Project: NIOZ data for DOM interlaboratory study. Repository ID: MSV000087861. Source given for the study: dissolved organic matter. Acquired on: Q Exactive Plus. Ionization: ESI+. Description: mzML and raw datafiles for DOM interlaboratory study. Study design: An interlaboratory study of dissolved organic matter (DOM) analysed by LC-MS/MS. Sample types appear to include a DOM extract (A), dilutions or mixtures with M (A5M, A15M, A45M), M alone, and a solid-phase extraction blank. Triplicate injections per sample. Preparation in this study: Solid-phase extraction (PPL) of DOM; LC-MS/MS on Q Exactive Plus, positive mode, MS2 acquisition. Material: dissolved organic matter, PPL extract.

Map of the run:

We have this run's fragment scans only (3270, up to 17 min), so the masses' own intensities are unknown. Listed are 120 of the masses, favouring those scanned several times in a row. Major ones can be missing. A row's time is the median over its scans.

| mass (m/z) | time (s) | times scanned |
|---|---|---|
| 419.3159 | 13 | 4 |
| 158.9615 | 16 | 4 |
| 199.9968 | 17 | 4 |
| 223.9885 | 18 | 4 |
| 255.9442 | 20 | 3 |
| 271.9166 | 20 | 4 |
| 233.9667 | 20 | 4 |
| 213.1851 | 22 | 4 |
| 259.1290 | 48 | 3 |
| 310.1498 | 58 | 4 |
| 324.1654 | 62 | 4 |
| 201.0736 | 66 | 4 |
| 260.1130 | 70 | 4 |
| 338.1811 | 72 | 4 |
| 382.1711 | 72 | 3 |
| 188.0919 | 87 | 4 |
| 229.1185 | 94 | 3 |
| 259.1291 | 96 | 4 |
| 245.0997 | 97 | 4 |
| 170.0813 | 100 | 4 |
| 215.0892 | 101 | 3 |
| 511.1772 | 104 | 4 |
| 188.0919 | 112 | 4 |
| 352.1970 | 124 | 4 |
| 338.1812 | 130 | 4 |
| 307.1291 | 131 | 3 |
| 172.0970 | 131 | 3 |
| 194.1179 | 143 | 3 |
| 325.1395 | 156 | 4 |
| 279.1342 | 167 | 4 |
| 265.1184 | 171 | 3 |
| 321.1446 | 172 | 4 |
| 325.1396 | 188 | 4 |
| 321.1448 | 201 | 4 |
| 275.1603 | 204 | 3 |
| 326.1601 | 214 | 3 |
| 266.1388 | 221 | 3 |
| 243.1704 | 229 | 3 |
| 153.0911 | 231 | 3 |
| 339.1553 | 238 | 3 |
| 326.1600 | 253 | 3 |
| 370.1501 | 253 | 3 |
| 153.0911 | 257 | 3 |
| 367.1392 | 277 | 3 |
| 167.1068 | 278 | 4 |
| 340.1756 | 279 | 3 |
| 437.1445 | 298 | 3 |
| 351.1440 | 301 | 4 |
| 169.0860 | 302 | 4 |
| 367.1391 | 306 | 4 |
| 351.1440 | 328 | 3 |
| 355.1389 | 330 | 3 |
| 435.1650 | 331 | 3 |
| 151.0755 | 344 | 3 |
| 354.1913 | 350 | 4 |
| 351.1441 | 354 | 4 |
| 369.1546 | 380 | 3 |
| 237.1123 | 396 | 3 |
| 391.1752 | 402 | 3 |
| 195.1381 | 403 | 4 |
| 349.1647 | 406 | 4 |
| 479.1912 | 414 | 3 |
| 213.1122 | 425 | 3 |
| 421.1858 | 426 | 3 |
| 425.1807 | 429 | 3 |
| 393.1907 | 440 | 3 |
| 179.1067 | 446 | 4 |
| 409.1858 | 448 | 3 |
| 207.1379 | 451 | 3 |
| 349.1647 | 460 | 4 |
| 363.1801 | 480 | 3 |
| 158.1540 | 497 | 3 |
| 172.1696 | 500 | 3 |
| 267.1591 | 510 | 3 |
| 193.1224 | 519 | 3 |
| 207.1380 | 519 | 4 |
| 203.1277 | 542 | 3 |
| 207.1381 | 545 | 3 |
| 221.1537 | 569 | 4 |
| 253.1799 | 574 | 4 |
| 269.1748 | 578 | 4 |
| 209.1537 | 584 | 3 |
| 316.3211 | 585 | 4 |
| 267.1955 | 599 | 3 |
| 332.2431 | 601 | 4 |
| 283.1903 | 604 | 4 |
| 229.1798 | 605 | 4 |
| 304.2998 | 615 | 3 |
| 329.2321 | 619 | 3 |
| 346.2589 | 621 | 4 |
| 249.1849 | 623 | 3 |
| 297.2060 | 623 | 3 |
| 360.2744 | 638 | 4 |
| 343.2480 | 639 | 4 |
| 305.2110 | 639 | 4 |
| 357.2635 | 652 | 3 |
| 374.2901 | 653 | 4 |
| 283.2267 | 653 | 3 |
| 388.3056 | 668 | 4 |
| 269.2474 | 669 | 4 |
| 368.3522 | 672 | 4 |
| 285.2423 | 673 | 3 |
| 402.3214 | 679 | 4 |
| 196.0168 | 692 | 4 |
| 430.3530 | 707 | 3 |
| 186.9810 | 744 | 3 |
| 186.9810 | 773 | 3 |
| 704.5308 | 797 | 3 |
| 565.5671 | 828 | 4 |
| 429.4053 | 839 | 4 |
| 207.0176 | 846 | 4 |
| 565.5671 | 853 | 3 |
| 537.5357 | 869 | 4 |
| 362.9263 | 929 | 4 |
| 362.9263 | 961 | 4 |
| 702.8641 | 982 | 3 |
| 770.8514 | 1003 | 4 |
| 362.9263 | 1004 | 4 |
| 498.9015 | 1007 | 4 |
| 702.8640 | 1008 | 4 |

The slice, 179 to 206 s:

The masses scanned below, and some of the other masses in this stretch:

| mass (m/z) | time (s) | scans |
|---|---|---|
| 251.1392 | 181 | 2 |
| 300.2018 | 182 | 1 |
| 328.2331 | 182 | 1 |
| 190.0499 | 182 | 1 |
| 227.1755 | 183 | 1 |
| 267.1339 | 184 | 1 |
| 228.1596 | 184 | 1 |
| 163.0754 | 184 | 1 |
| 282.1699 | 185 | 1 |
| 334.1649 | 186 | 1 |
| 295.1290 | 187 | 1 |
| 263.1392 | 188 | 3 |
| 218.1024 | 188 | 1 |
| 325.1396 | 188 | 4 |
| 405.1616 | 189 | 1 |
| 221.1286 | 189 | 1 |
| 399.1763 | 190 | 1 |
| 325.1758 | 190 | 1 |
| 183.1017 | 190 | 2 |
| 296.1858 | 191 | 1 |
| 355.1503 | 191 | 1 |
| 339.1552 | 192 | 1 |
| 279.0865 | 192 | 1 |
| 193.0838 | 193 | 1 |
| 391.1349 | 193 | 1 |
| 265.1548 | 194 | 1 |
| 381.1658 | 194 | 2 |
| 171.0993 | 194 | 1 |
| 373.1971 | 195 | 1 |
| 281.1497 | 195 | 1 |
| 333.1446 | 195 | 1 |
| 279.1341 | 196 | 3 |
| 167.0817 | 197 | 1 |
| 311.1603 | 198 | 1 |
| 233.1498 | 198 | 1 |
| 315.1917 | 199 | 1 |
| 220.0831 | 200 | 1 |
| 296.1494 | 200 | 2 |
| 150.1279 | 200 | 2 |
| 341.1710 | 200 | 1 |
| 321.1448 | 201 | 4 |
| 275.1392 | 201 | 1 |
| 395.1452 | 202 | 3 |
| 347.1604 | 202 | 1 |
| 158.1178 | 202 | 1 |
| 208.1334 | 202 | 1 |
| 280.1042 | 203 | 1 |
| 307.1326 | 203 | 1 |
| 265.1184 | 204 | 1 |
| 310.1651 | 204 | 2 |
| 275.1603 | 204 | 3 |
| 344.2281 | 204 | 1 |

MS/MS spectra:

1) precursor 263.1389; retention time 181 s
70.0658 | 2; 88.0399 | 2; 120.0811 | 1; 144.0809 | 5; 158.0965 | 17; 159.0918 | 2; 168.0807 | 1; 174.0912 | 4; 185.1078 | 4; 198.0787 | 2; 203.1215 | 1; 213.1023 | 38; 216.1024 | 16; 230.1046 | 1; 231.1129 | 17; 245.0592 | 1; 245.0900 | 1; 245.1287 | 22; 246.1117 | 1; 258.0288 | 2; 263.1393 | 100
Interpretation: Composition C14H19N2O3+; not identified further.
Annotated peaks:
  263.1393 = precursor
  245.1287 = C14H17N2O2+
  231.1129 = C13H15N2O2+
  216.1024 = C13H14NO2+
  213.1023 = C13H13N2O+
  185.1078 = C12H13N2+
  174.0912 = C11H12NO+
  159.0918 = C10H11N2+
  158.0965 = C11H12N+
  144.0809 = C10H10N+
  88.0399 = C3H6NO2+
  70.0658 = C4H8N+

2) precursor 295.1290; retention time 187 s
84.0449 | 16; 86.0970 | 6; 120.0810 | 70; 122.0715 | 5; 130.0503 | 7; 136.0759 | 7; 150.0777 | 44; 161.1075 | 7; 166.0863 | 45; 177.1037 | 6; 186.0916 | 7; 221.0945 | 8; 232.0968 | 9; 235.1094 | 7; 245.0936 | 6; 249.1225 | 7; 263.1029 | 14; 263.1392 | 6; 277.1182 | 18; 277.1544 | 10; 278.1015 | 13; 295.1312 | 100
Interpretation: Likely Glutamylphenylalanine, NC(CCC(=O)NC(Cc1ccccc1)C(=O)O)C(=O)O (C14H18N2O5, [M+H]+).
Possible structures for C14H18N2O5 [M+H]+ (probability):
  0.75 Glutamylphenylalanine, NC(CCC(=O)NC(Cc1ccccc1)C(=O)O)C(=O)O
  0.25 not listed
Annotated peaks:
  295.1312 = precursor
  277.1182 = C14H17N2O4+
  263.1029 = C13H15N2O4+
  245.0936 = C13H13N2O3+
  232.0968 = C13H14NO3+
  186.0916 = C12H12NO+
  177.1037 = C10H13N2O+
  166.0863 = C9H12NO2+ (piece *NC(Cc1ccccc1)C(=O)O)
  161.1075 = C10H13N2+
  136.0759 = C8H10NO+
  130.0503 = C5H8NO3+ (piece *C(=O)CCC(N)C(=O)O)
  120.0810 = C8H10N+ phenylalanine immonium
  86.0970 = C5H12N+
  84.0449 = C4H6NO+

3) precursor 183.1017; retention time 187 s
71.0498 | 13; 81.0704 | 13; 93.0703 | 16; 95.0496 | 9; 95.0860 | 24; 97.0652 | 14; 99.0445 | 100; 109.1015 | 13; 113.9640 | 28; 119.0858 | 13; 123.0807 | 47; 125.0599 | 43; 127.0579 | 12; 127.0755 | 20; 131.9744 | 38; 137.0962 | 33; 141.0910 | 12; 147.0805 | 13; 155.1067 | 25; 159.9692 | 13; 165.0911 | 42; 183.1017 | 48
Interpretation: Likely formula C10H14O3 ([M+H]+, ion C10H15O3+).
Annotated peaks:
  183.1017 = precursor
  165.0911 = C10H13O2+
  155.1067 = C9H15O2+
  147.0805 = C10H11O+
  141.0910 = C8H13O2+
  137.0962 = C9H13O+
  127.0755 = C7H11O2+
  125.0599 = C7H9O2+
  123.0807 = C8H11O+
  119.0858 = C9H11+
  109.1015 = C8H13+
  99.0445 = C5H7O2+
  97.0652 = C6H9O+
  95.0860 = C7H11+
  95.0496 = C6H7O+
  93.0703 = C7H9+
  81.0704 = C6H9+
  71.0498 = C4H7O+

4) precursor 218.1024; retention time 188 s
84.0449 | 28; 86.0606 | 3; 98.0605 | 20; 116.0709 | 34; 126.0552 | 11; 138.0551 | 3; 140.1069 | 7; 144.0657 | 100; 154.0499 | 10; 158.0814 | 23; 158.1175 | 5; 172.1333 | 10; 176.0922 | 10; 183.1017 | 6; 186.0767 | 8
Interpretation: Likely formula C9H15NO5 ([M+H]+, ion C9H16NO5+).
Possible structures for C9H15NO5 [M+H]+ (probability):
  0.17 dimethyl (2S)-2-acetamidopentanedioate, COC(=O)CCC(NC(C)=O)C(=O)OC
  0.05 2-(propanoylamino)hexanedioic acid, CCC(=O)NC(CCCC(=O)O)C(=O)O (in silico)
  0.78 not listed
Annotated peaks:
  186.0767 = C8H12NO4+
  176.0922 = C7H14NO4+
  158.0814 = C7H12NO3+
  154.0499 = C7H8NO3+
  144.0657 = C6H10NO3+
  140.1069 = C8H14NO+
  126.0552 = C6H8NO2+
  116.0709 = C5H10NO2+
  98.0605 = C5H8NO+
  84.0449 = C4H6NO+

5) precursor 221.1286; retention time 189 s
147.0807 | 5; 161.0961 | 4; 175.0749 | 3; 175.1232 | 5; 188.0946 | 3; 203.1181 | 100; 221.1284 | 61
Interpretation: Likely formula C12H16N2O2 ([M+H]+, ion C12H17N2O2+).
Annotated peaks:
  221.1284 = precursor
  203.1181 = C12H15N2O+
  175.1232 = C11H15N2+
  161.0961 = C11H13O+
  147.0807 = C10H11O+

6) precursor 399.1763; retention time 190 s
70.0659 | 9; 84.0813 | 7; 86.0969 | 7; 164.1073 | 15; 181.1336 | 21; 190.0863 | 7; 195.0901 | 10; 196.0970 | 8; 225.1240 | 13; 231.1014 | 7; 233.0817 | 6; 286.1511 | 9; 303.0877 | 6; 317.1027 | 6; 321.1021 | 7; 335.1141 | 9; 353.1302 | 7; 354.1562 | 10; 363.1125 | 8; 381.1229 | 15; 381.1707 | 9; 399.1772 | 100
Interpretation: Ion formula probably C18H27N2O8+. Another ion of the same compound would help confirm this.
Annotated peaks:
  399.1772 = precursor
  354.1562 = C17H24NO7+
  335.1141 = C17H19O7+
  317.1027 = C17H17O6+
  303.0877 = C16H15O6+
  233.0817 = C13H13O4+
  231.1014 = C14H15O3+
  225.1240 = C11H17N2O3+
  196.0970 = C10H14NO3+
  195.0901 = C10H13NO3+•
  190.0863 = C11H12NO2+
  181.1336 = C10H17N2O+
  164.1073 = C10H14NO+
  86.0969 = C5H12N+
  84.0813 = C5H10N+
  70.0659 = C4H8N+

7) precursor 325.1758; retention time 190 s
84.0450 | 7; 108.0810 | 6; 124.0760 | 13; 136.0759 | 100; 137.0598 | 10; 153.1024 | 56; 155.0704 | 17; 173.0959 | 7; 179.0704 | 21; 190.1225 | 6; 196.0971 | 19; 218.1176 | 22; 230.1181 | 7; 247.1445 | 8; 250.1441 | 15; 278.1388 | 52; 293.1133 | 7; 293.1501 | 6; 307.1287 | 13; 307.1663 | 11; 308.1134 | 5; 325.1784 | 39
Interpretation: Composition C16H25N2O5+; not identified further.
Annotated peaks:
  325.1784 = precursor
  307.1663 = C16H23N2O4+
  293.1501 = C15H21N2O4+
  278.1388 = C15H20NO4+
  250.1441 = C14H20NO3+
  247.1445 = C14H19N2O2+
  230.1181 = C14H16NO2+
  218.1176 = C13H16NO2+
  196.0971 = C10H14NO3+
  190.1225 = C12H16NO+
  179.0704 = C10H11O3+
  173.0959 = C12H13O+
  155.0704 = C8H11O3+
  153.1024 = C8H13N2O+
  137.0598 = C8H9O2+
  136.0759 = C8H10NO+
  124.0760 = C7H10NO+
  108.0810 = C7H10N+
  84.0450 = C4H6NO+

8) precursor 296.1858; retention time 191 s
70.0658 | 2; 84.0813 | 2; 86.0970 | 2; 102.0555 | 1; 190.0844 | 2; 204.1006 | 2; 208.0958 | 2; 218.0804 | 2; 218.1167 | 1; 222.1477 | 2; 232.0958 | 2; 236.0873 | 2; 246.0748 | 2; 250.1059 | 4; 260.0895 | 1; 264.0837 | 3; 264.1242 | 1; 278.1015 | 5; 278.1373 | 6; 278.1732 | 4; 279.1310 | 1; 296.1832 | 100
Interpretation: Fragments with one fitting formula: 102.0555 C4H8NO2+, 86.0970 C5H12N+, 84.0813 C5H10N+, 70.0658 C4H8N+. Commonly read as 86.0970 (leucine or isoleucine immonium), 84.0813 (lysine or pipecolate immonium), 70.0658 (proline immonium), though other structures fit.

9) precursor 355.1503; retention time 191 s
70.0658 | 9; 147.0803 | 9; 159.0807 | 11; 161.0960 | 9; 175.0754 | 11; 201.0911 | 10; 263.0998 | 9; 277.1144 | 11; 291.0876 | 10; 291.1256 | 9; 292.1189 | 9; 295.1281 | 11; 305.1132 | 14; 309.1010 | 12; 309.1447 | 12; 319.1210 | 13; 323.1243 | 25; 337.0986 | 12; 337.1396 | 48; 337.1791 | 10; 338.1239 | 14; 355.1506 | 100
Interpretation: Composition C16H23N2O7+; not identified further. Another ion of the same compound would help confirm this.
Annotated peaks:
  355.1506 = precursor
  338.1239 = C16H20NO7+
  337.1396 = C16H21N2O6+
  323.1243 = C15H19N2O6+
  309.1447 = C15H21N2O5+
  305.1132 = C15H17N2O5+
  292.1189 = C15H18NO5+
  291.0876 = C15H15O6+
  201.0911 = C13H13O2+
  175.0754 = C11H11O2+
  161.0960 = C11H13O+
  159.0807 = C11H11O+
  147.0803 = C10H11O+
  70.0658 = C4H8N+

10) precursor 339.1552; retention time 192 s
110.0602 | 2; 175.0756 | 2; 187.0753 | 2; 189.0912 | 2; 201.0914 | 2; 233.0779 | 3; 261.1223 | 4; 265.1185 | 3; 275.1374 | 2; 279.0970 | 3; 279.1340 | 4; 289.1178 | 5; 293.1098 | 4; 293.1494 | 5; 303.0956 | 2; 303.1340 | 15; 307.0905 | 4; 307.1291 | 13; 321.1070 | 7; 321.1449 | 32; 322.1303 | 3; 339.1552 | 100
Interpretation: Composition C16H23N2O6+; not identified further.
Possible structures for C16H22N2O6 [M+H]+ (probability):
  0.13 Pyriferine b, C=C1CCC(OC)C(=O)C1=C(O)C1(C)NC(=O)CCC(N)C(=O)O1
  0.87 not listed
Annotated peaks:
  339.1552 = precursor
  322.1303 = C16H20NO6+
  321.1449 = C16H21N2O5+
  307.1291 = C15H19N2O5+
  303.1340 = C16H19N2O4+
  279.1340 = C14H19N2O4+
  265.1185 = C13H17N2O4+
  233.0779 = C8H13N2O6+
  201.0914 = C13H13O2+
  189.0912 = C12H13O2+
  187.0753 = C12H11O2+
  175.0756 = C11H11O2+
  110.0602 = C6H8NO+

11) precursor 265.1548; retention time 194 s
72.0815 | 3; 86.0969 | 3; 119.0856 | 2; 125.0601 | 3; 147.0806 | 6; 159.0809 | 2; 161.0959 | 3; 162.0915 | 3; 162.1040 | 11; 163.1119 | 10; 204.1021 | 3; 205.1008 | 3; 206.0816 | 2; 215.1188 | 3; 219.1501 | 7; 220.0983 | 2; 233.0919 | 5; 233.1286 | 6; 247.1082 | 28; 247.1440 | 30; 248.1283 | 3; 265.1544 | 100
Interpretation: Composition C14H21N2O3+; not identified further.
Annotated peaks:
  265.1544 = precursor
  248.1283 = C14H18NO3+
  247.1440 = C14H19N2O2+
  233.1286 = C13H17N2O2+
  220.0983 = C12H14NO3+
  219.1501 = C13H19N2O+
  215.1188 = C13H15N2O+
  206.0816 = C11H12NO3+
  204.1021 = C12H14NO2+
  163.1119 = C11H15O+
  162.1040 = C11H14O+•
  162.0915 = C10H12NO+
  161.0959 = C11H13O+
  159.0809 = C11H11O+
  147.0806 = C10H11O+
  125.0601 = C7H9O2+
  119.0856 = C9H11+
  86.0969 = C5H12N+
  72.0815 = C4H10N+

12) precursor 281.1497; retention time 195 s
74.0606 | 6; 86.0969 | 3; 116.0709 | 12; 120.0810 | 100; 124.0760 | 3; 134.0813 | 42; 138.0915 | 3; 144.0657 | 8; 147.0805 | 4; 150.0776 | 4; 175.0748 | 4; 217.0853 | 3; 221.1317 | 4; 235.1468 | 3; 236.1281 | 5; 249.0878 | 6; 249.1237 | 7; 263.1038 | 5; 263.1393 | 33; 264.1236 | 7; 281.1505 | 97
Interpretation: Likely formula C14H20N2O4 ([M+H]+, ion C14H21N2O4+).
Annotated peaks:
  281.1505 = precursor
  264.1236 = C14H18NO4+
  263.1393 = C14H19N2O3+
  249.1237 = C13H17N2O3+
  236.1281 = C13H18NO3+
  147.0805 = C10H11O+
  144.0657 = C6H10NO3+
  134.0813 = C5H12NO3+
  120.0810 = C8H10N+
  116.0709 = C5H10NO2+
  74.0606 = C3H8NO+

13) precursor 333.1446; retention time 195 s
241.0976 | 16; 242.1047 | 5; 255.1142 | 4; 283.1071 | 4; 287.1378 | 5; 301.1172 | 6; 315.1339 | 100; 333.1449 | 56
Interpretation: Likely formula C17H20N2O5 ([M+H]+, ion C17H21N2O5+).
Annotated peaks:
  333.1449 = precursor
  315.1339 = C17H19N2O4+
  255.1142 = C15H15N2O2+
  241.0976 = C14H13N2O2+

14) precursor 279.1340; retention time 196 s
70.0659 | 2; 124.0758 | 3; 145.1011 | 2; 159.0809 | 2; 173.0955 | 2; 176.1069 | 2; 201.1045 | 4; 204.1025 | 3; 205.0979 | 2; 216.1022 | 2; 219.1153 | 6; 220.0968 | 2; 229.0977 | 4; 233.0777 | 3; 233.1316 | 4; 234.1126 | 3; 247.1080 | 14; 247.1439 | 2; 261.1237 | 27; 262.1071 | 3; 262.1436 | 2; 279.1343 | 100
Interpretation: Ion formula probably C14H19N2O4+.
Annotated peaks:
  279.1343 = precursor
  261.1237 = C14H17N2O3+
  247.1080 = C13H15N2O3+
  234.1126 = C13H16NO3+
  229.0977 = C13H13N2O2+
  220.0968 = C12H14NO3+
  216.1022 = C13H14NO2+
  205.0979 = C11H13N2O2+
  204.1025 = C12H14NO2+
  176.1069 = C11H14NO+
  159.0809 = C11H11O+
  145.1011 = C11H13+
  124.0758 = C7H10NO+
  70.0659 = C4H8N+

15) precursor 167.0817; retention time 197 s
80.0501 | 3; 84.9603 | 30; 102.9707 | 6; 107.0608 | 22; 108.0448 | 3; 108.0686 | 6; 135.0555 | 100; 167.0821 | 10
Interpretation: Likely formula C8H10N2O2 ([M+H]+, ion C8H11N2O2+).
Annotated peaks:
  167.0821 = precursor
  135.0555 = C7H7N2O+
  107.0608 = C6H7N2+

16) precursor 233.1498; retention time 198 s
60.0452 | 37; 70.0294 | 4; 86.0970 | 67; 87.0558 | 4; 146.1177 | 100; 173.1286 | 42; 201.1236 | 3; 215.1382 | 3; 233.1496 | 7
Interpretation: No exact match. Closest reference: Serylleucine, CC(C)CC(NC(=O)C(N)CO)C(=O)O ([M+H]+ 219.1339), shifted by +14.0157 (+CH2). 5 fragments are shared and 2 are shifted. Formula C10H20N2O4, [M+H]+. Reads as one more CH2 (methylated form or homolog). The link is tentative.
Annotated peaks:
  233.1496 = precursor
  201.1236 = C9H17N2O3+
  173.1286 = C8H17N2O2+
  146.1177 = C7H16NO2+
  87.0558 = C3H7N2O+
  86.0970 = C5H12N+
  60.0452 = C2H6NO+

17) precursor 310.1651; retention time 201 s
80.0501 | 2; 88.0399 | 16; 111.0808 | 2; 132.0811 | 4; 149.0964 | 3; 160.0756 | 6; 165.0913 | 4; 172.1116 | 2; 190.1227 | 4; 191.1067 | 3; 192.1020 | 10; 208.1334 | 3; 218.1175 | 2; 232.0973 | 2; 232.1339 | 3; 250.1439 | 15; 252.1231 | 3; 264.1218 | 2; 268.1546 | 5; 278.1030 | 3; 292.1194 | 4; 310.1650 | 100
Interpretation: Composition C16H24NO5+; not identified further.
Annotated peaks:
  310.1650 = precursor
  268.1546 = C14H22NO4+
  252.1231 = C13H18NO4+
  250.1439 = C14H20NO3+
  232.1339 = C14H18NO2+
  232.0973 = C13H14NO3+
  218.1175 = C13H16NO2+
  208.1334 = C12H18NO2+
  192.1020 = C11H14NO2+
  191.1067 = C12H15O2+
  190.1227 = C12H16NO+
  172.1116 = C12H14N+
  165.0913 = C10H13O2+
  160.0756 = C10H10NO+
  149.0964 = C10H13O+
  132.0811 = C9H10N+
  111.0808 = C7H11O+
  88.0399 = C3H6NO2+
  80.0501 = C5H6N+

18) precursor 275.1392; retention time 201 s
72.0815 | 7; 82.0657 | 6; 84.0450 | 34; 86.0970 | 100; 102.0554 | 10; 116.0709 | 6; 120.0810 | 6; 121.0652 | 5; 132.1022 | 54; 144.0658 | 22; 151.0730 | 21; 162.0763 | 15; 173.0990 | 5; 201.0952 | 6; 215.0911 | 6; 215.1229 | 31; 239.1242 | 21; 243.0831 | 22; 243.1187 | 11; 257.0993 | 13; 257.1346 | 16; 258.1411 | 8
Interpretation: Fragments with one fitting formula: 144.0658 C6H10NO3+, 121.0652 C8H9O+, 120.0810 C8H10N+, 116.0709 C5H10NO2+, 102.0554 C4H8NO2+, 86.0970 C5H12N+, 84.0450 C4H6NO+, 82.0657 C5H8N+. Commonly read as 86.0970 (leucine or isoleucine immonium), 84.0450 (glutamate or glutamine fragment), though other structures fit. Candidate ion formulas, none certain: C15H19N2O3+, score 0.46.

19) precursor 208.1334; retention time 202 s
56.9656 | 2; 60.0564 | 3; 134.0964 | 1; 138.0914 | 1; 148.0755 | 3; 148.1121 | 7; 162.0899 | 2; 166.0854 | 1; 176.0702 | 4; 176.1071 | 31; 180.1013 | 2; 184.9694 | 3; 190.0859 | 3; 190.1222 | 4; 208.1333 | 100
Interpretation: Composition C12H18NO2+; not identified further.
Annotated peaks:
  208.1333 = precursor
  190.1222 = C12H16NO+
  176.1071 = C11H14NO+
  148.1121 = C10H14N+
  148.0755 = C9H10NO+

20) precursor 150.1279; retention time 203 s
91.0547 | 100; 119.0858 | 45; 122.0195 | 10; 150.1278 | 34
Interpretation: Composition C10H16N+; not identified further.
Annotated peaks:
  150.1278 = precursor
  119.0858 = C9H11+
  91.0547 = C7H7+

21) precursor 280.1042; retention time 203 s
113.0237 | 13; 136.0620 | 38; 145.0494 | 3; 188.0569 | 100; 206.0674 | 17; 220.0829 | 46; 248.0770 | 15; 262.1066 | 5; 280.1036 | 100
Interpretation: Likely formula C11H13N5O4 ([M+H]+, ion C11H14N5O4+).
Possible structures for C11H13N5O4 [M+H]+ (probability):
  0.17 COC(=O)CC(Nc1ncnc2nc[nH]c12)C(=O)OC (in silico)
  0.83 not listed
Annotated peaks:
  280.1036 = precursor
  220.0829 = C9H10N5O2+
  206.0674 = C8H8N5O2+
  188.0569 = C8H6N5O+
  136.0620 = C5H6N5+
  113.0237 = C5H5O3+

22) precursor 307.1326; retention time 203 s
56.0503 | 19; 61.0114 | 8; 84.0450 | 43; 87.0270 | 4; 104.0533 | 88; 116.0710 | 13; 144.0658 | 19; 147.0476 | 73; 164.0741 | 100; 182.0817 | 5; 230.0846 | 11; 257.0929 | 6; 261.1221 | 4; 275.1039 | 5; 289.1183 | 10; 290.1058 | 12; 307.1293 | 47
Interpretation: Likely formula C12H22N2O5S ([M+H]+, ion C12H23N2O5S+).
Possible structures for C12H22N2O5S [M+H]+ (probability):
  0.21 COC(=O)C(N)CCC(=O)NC(CCSC)C(=O)OC (in silico)
  0.79 not listed
Annotated peaks:
  290.1058 = C12H20NO5S+
  230.0846 = C10H16NO3S+
  182.0817 = C9H12NO3+
  164.0741 = C6H14NO2S+
  147.0476 = C6H11O2S+
  144.0658 = C6H10NO3+
  116.0710 = C5H10NO2+
  104.0533 = C4H10NS+
  87.0270 = C4H7S+
  84.0450 = C4H6NO+
  61.0114 = C2H5S+
  56.0503 = C3H6N+

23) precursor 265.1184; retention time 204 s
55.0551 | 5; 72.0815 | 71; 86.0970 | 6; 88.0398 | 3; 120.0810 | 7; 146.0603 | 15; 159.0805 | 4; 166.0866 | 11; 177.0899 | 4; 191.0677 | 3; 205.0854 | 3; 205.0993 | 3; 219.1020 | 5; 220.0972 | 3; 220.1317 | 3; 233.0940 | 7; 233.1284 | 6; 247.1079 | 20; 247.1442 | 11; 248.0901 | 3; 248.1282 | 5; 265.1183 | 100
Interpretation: Composition C13H17N2O4+; not identified further.
Annotated peaks:
  265.1183 = precursor
  247.1079 = C13H15N2O3+
  220.0972 = C12H14NO3+
  166.0866 = C9H12NO2+
  159.0805 = C11H11O+
  146.0603 = C9H8NO+
  120.0810 = C8H10N+
  88.0398 = C3H6NO2+
  86.0970 = C5H12N+
  72.0815 = C4H10N+
  55.0551 = C4H7+

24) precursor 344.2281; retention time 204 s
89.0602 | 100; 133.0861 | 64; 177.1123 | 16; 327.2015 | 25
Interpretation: Best structure, with high confidence: heptaethylene glycol, OCCOCCOCCOCCOCCOCCOCCO (C14H30O8, [M+NH4]+). Likely class: Organooxygen compounds.
Possible structures for C14H30O8 [M+NH4]+ (probability):
  0.96 heptaethylene glycol, OCCOCCOCCOCCOCCOCCOCCO
  0.04 not listed
Annotated peaks:
  327.2015 = C14H31O8+
  177.1123 = C8H17O4+ (piece *CCOCCOCCOCCO)
  133.0861 = C6H13O3+ (piece *CCOCCOCCO)
  89.0602 = C4H9O2+ (piece *CCOCCO)

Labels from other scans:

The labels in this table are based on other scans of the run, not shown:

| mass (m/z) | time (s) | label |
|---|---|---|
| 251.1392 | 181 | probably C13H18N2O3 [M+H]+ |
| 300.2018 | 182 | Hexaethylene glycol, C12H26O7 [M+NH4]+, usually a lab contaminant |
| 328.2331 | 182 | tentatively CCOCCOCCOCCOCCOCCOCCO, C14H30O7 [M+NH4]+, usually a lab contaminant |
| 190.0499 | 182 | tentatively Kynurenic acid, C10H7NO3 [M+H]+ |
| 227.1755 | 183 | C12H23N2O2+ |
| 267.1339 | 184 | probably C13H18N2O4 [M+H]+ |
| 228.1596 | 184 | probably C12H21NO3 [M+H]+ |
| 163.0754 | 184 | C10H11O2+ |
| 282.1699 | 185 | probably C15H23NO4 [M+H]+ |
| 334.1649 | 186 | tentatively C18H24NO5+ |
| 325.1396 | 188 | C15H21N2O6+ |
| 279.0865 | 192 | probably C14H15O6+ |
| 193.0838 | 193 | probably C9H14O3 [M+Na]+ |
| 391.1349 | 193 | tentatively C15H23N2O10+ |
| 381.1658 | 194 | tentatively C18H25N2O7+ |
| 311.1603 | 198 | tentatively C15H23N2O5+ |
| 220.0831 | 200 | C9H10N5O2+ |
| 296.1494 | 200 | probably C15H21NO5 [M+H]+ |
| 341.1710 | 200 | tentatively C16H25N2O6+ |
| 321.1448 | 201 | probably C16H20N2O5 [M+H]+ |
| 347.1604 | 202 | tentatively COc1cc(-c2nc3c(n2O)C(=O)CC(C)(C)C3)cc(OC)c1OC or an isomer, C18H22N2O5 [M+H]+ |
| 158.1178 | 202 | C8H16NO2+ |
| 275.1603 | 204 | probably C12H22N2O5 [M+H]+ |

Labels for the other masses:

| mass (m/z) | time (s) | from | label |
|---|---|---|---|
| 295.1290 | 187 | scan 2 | likely Glutamylphenylalanine, C14H18N2O5 [M+H]+ |
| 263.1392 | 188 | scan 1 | C14H19N2O3+ |
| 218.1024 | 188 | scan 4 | probably C9H15NO5 [M+H]+ |
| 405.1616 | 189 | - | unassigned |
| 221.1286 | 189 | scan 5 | probably C12H16N2O2 [M+H]+ |
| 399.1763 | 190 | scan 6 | tentatively C18H27N2O8+ |
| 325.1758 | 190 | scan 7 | C16H25N2O5+ |
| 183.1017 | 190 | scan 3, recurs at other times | probably C10H14O3 [M+H]+ (perhaps background, or a peak's tail) |
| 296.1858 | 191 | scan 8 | unassigned |
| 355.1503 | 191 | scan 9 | probably C16H23N2O7+ |
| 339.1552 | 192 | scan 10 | C16H23N2O6+ |
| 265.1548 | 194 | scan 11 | C14H21N2O3+ |
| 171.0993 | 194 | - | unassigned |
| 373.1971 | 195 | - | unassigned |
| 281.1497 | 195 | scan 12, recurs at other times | probably C14H20N2O4 [M+H]+ (perhaps background, or a peak's tail) |
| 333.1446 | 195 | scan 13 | probably C17H20N2O5 [M+H]+ |
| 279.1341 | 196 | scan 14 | tentatively C14H19N2O4+ |
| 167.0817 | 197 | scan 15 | probably C8H10N2O2 [M+H]+ |
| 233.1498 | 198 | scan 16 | probably C10H20N2O4 [M+H]+ |
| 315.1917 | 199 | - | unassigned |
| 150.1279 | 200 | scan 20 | C10H16N+ |
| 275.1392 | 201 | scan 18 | unassigned |
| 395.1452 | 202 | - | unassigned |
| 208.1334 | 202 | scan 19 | C12H18NO2+ |
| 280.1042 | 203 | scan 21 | probably C11H13N5O4 [M+H]+ |
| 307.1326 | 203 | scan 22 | probably C12H22N2O5S [M+H]+ |
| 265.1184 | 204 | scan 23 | C13H17N2O4+ |
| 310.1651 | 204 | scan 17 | C16H24NO5+ |
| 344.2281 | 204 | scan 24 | heptaethylene glycol, C14H30O8 [M+NH4]+, usually a lab contaminant |